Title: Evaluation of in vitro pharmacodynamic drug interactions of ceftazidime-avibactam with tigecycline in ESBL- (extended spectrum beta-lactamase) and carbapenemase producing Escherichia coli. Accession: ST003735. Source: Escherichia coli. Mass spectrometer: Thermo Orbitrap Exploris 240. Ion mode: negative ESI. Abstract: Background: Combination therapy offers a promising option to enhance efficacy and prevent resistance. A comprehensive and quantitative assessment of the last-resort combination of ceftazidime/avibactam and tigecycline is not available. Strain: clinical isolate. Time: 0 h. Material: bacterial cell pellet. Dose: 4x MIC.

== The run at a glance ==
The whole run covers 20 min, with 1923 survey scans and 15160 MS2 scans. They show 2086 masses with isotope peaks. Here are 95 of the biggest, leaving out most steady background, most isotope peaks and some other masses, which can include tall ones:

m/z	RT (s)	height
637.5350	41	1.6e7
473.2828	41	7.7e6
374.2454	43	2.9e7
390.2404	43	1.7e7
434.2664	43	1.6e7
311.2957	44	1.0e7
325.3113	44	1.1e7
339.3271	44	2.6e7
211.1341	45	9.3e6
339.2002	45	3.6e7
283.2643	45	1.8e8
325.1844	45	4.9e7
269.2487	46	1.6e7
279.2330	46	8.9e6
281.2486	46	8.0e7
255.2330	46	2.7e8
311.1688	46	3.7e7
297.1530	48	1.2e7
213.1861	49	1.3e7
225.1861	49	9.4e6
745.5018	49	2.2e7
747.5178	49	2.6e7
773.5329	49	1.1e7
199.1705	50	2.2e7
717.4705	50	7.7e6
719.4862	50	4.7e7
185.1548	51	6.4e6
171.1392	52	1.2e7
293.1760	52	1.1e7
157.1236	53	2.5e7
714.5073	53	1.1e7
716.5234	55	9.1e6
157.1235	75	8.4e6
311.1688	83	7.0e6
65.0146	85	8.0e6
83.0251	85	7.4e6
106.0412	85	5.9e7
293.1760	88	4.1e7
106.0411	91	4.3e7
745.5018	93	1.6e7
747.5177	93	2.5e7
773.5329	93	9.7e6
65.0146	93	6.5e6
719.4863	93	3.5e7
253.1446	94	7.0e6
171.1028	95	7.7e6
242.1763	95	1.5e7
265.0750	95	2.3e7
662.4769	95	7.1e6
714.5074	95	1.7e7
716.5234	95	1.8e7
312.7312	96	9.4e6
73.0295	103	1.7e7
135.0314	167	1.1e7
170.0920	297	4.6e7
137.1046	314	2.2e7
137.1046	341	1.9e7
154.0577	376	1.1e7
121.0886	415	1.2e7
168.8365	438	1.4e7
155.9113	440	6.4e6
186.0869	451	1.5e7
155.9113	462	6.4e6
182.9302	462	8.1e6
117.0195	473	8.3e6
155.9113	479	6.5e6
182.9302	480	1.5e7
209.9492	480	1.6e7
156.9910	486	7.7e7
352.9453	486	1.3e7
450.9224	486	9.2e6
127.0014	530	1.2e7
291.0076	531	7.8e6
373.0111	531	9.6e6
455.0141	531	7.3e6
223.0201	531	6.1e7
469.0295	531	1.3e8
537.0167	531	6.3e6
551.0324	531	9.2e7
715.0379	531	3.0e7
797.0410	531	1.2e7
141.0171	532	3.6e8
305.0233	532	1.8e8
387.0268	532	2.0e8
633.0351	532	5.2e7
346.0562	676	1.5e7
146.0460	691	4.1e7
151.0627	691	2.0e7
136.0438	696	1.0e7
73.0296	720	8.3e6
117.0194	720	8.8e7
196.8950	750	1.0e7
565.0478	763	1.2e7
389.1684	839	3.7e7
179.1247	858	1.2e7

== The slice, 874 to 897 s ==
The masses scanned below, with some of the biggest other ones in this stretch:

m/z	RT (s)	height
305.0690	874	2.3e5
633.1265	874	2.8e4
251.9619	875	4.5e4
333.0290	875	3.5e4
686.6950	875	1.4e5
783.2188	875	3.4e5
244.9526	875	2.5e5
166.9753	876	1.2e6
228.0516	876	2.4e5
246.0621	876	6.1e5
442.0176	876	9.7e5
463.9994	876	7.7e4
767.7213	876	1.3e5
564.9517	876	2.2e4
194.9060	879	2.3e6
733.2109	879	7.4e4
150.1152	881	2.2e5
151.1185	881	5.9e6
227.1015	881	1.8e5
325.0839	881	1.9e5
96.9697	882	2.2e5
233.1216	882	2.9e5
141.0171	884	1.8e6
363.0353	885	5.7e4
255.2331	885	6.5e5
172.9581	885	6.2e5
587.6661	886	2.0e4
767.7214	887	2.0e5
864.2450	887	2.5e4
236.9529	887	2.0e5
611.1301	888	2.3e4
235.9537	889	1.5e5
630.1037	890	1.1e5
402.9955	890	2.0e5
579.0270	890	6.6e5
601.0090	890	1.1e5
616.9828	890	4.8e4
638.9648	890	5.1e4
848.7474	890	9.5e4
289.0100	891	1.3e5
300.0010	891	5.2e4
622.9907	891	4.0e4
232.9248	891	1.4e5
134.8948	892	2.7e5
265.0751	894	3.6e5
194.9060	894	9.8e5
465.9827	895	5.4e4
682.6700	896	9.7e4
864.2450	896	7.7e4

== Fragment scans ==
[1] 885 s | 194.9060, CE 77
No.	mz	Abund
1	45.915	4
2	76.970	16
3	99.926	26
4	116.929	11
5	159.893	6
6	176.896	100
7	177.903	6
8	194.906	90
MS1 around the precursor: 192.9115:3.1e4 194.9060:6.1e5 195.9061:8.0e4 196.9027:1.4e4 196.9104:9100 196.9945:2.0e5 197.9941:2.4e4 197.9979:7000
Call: Likely inorganic or metal-containing ion. Estimated probability 0.80.

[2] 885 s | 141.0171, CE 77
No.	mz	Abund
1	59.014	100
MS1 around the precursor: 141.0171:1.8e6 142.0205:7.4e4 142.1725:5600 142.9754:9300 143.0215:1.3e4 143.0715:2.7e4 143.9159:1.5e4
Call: Ion formula probably C4H6NaO4-. Another ion of the same compound would help confirm this. Estimated probability 0.88.
Assigned peaks: 59.014 = C2H3O2- (loss of C2H3NaO2)

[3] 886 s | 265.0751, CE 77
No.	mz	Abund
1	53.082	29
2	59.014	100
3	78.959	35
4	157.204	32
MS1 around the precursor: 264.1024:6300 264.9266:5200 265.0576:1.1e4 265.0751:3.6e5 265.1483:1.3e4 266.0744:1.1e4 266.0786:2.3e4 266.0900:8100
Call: Ion formula probably C10H17O6S-. A better scan would help confirm this. Estimated probability 0.84.
Assigned peaks: 59.014 = C2H3O2-

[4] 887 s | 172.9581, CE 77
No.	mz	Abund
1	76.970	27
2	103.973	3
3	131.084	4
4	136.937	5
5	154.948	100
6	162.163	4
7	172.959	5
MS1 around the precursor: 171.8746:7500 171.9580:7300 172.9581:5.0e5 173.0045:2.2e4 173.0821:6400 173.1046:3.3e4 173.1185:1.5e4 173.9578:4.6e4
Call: Ion formula probably C2H5O5S2-. A better scan would help confirm this. Estimated probability 0.70.
Assigned peaks: 76.970 = CHO2S- (loss of CH4O3S); 136.937 = C2HO3S2- (loss of 2 H2O); 154.948 = C2H3O4S2- (loss of H2O); 172.959 = precursor

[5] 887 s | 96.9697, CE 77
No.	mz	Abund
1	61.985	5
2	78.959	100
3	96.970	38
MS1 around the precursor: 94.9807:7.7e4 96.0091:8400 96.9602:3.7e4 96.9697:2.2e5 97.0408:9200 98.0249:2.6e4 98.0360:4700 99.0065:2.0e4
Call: Ion formula probably CH2ClO3-. A better scan would help confirm this. Estimated probability 0.87.
Ranked candidates for CH3ClO3 [M-H]-: chloromethanetriol, OC(O)(O)Cl: 21%; something else: 79%
Assigned peaks: 78.959 = CClO2- (loss of H2O); 96.970 = precursor

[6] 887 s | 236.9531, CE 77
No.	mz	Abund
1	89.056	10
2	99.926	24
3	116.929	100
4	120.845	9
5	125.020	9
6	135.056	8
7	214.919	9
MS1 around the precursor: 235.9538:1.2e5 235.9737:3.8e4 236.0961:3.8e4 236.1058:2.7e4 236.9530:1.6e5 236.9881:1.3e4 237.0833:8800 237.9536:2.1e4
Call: Likely inorganic or metal-containing ion. Estimated probability 0.65.

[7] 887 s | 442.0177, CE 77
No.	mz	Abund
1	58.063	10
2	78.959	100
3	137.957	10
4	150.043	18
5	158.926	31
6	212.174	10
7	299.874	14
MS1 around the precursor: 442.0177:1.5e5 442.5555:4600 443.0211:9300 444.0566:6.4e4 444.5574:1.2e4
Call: [M-H]- of C10H15N5O11P2, probably Guanosine diphosphate, Nc1nc(=O)c2ncn(C3OC(COP(=O)(O)OP(=O)(O)O)C(O)C3O)c2[nH]1. Estimated probability 0.80.
Ranked candidates for C10H15N5O11P2 [M-H]-: Guanosine diphosphate, Nc1nc(=O)c2ncn(C3OC(COP(=O)(O)OP(=O)(O)O)C(O)C3O)c2[nH]1: 80%; something else: 20%
Assigned peaks: 78.959 = O3P- metaphosphate; 150.043 = C5H4N5O- (piece *n1cnc2c(=O)nc(N)[nH]c21)

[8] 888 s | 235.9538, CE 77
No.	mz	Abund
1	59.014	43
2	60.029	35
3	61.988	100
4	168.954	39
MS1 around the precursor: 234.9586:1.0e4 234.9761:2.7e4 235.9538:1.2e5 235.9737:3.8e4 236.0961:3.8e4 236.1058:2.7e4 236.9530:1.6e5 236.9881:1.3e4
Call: Likely inorganic or metal-containing ion. A better scan would help confirm this. Estimated probability 0.78.

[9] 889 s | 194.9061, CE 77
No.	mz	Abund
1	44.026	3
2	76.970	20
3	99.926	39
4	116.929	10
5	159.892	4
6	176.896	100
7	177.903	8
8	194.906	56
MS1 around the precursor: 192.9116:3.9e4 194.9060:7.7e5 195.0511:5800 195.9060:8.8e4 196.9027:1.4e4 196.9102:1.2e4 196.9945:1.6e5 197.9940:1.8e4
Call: Likely inorganic or metal-containing ion. Estimated probability 0.80.

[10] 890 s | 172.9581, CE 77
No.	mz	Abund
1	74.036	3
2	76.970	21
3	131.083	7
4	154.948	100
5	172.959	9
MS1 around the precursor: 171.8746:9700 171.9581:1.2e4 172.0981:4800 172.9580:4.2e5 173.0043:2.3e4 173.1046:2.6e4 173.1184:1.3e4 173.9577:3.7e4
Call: Ion formula probably C2H5O5S2-. A better scan would help confirm this. Estimated probability 0.89.
Assigned peaks: 76.970 = CHO2S- (loss of CH4O3S); 154.948 = C2H3O4S2- (loss of H2O); 172.959 = precursor

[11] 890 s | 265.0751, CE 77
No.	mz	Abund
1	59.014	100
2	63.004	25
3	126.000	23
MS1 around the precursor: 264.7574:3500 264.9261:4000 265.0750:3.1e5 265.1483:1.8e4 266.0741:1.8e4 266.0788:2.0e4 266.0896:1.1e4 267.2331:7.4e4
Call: Ion C10H17O6S-, likely [M-H]- of C10H18O6S; structure open. A better scan would help confirm this. Estimated probability 0.74.
Assigned peaks: 59.014 = C2H3O2-

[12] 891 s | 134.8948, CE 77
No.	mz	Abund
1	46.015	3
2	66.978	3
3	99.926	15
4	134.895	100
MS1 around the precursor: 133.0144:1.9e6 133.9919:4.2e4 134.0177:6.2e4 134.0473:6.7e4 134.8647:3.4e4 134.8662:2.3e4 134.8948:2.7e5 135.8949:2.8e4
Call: Likely inorganic or metal-containing ion. A better scan would help confirm this. Estimated probability 0.78.

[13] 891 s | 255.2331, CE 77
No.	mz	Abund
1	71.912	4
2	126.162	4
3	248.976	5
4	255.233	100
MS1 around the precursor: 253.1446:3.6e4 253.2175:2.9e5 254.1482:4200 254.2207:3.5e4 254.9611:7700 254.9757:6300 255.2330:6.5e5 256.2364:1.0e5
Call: The ion is C16H31O2-.

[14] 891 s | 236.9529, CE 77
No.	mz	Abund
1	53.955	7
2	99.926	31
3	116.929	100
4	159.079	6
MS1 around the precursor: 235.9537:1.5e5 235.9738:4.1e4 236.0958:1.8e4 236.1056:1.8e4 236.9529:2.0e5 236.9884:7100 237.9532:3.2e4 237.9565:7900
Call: Likely inorganic or metal-containing ion. Estimated probability 0.65.

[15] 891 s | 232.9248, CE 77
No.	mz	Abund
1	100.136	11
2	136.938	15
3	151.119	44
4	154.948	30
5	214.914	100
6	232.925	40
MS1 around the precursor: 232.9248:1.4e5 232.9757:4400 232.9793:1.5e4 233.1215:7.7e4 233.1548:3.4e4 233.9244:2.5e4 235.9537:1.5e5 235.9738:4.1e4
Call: Likely inorganic or metal-containing ion. Estimated probability 0.65.

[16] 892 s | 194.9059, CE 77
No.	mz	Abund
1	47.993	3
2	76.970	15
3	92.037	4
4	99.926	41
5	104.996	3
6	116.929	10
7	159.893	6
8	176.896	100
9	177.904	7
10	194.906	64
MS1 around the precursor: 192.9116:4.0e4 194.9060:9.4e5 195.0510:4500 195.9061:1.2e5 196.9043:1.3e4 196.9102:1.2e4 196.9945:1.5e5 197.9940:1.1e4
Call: Likely inorganic or metal-containing ion. Estimated probability 0.80.

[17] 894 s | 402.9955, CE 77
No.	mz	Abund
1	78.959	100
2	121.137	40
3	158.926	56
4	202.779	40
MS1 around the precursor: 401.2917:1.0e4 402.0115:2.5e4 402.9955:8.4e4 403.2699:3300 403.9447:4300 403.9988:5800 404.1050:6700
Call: Likely Uridine 5'-diphosphate, O=c1ccn(C2OC(COP(=O)(O)OP(=O)(O)O)C(O)C2O)c(=O)[nH]1 or a close isomer (C9H14N2O12P2, [M-H]-). Some main peaks are unassigned, so the spectrum may be mixed.

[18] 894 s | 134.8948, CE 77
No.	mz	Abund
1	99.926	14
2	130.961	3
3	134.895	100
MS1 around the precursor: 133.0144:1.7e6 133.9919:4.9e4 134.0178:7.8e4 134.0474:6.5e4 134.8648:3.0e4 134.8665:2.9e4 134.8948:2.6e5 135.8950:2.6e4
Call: Likely inorganic or metal-containing ion. A better scan would help confirm this. Estimated probability 0.78.

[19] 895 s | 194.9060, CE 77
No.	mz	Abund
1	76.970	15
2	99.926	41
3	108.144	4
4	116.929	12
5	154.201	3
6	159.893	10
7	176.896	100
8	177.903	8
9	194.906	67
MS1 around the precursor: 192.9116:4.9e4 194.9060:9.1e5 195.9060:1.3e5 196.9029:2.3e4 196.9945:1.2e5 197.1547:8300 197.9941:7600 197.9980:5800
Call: Likely inorganic or metal-containing ion. Estimated probability 0.80.

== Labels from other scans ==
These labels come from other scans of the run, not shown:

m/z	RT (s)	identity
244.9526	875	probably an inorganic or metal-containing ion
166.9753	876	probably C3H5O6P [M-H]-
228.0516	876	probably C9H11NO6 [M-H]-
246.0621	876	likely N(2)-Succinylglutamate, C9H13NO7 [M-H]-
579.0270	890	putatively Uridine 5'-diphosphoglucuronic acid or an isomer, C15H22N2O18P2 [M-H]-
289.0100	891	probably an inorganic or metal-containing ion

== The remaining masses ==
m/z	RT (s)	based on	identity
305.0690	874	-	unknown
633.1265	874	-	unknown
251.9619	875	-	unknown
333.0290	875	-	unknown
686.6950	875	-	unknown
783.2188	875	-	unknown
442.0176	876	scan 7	likely Guanosine diphosphate, C10H15N5O11P2 [M-H]-
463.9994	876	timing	probably [M+Na-2H]- of the molecule that gives 442.0176 (likely Guanosine diphosphate)
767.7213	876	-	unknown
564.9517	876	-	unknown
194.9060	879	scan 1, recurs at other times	probably an inorganic or metal-containing ion (perhaps background, or a peak's tail)
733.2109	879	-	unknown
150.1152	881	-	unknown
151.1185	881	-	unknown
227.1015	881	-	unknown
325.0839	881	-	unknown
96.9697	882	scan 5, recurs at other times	tentatively CH2ClO3- (perhaps background, or a peak's tail)
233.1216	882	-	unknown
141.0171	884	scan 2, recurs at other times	tentatively C4H6NaO4- (perhaps background, or a peak's tail)
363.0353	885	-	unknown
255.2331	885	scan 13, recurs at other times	probably C16H31O2- (perhaps background, or a peak's tail)
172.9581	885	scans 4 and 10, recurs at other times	tentatively C2H5O5S2- (perhaps background, or a peak's tail)
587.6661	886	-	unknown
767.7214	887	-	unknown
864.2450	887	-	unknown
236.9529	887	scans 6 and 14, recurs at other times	probably an inorganic or metal-containing ion (perhaps background, or a peak's tail)
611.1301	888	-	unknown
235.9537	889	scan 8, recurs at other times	probably an inorganic or metal-containing ion (perhaps background, or a peak's tail)
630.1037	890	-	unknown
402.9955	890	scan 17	likely Uridine 5'-diphosphate or an isomer, C9H14N2O12P2 [M-H]- (the spectrum may be mixed)
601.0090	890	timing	probably [M+Na-2H]- of the molecule that gives 579.0270 (putatively Uridine 5'-diphosphoglucuronic acid or an isomer)
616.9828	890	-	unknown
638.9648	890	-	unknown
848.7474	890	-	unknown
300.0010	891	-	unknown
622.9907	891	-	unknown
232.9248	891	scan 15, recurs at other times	probably an inorganic or metal-containing ion (perhaps background, or a peak's tail)
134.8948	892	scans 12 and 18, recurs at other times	probably an inorganic or metal-containing ion (perhaps background, or a peak's tail)
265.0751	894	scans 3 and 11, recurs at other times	probably C10H18O6S [M-H]- (perhaps background, or a peak's tail)
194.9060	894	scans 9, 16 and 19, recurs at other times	probably an inorganic or metal-containing ion (perhaps background, or a peak's tail)
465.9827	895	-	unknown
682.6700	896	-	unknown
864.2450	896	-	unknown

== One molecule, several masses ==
- At 876 s, 2 masses probably come from one molecule, likely Guanosine diphosphate (C10H15N5O11P2): 442.0176 [M-H]- and 463.9994 [M+Na-2H]-.
- At 890 s, 2 masses probably come from one molecule, putatively Uridine 5'-diphosphoglucuronic acid or an isomer (C15H22N2O18P2): 579.0270 [M-H]- and 601.0090 [M+Na-2H]-.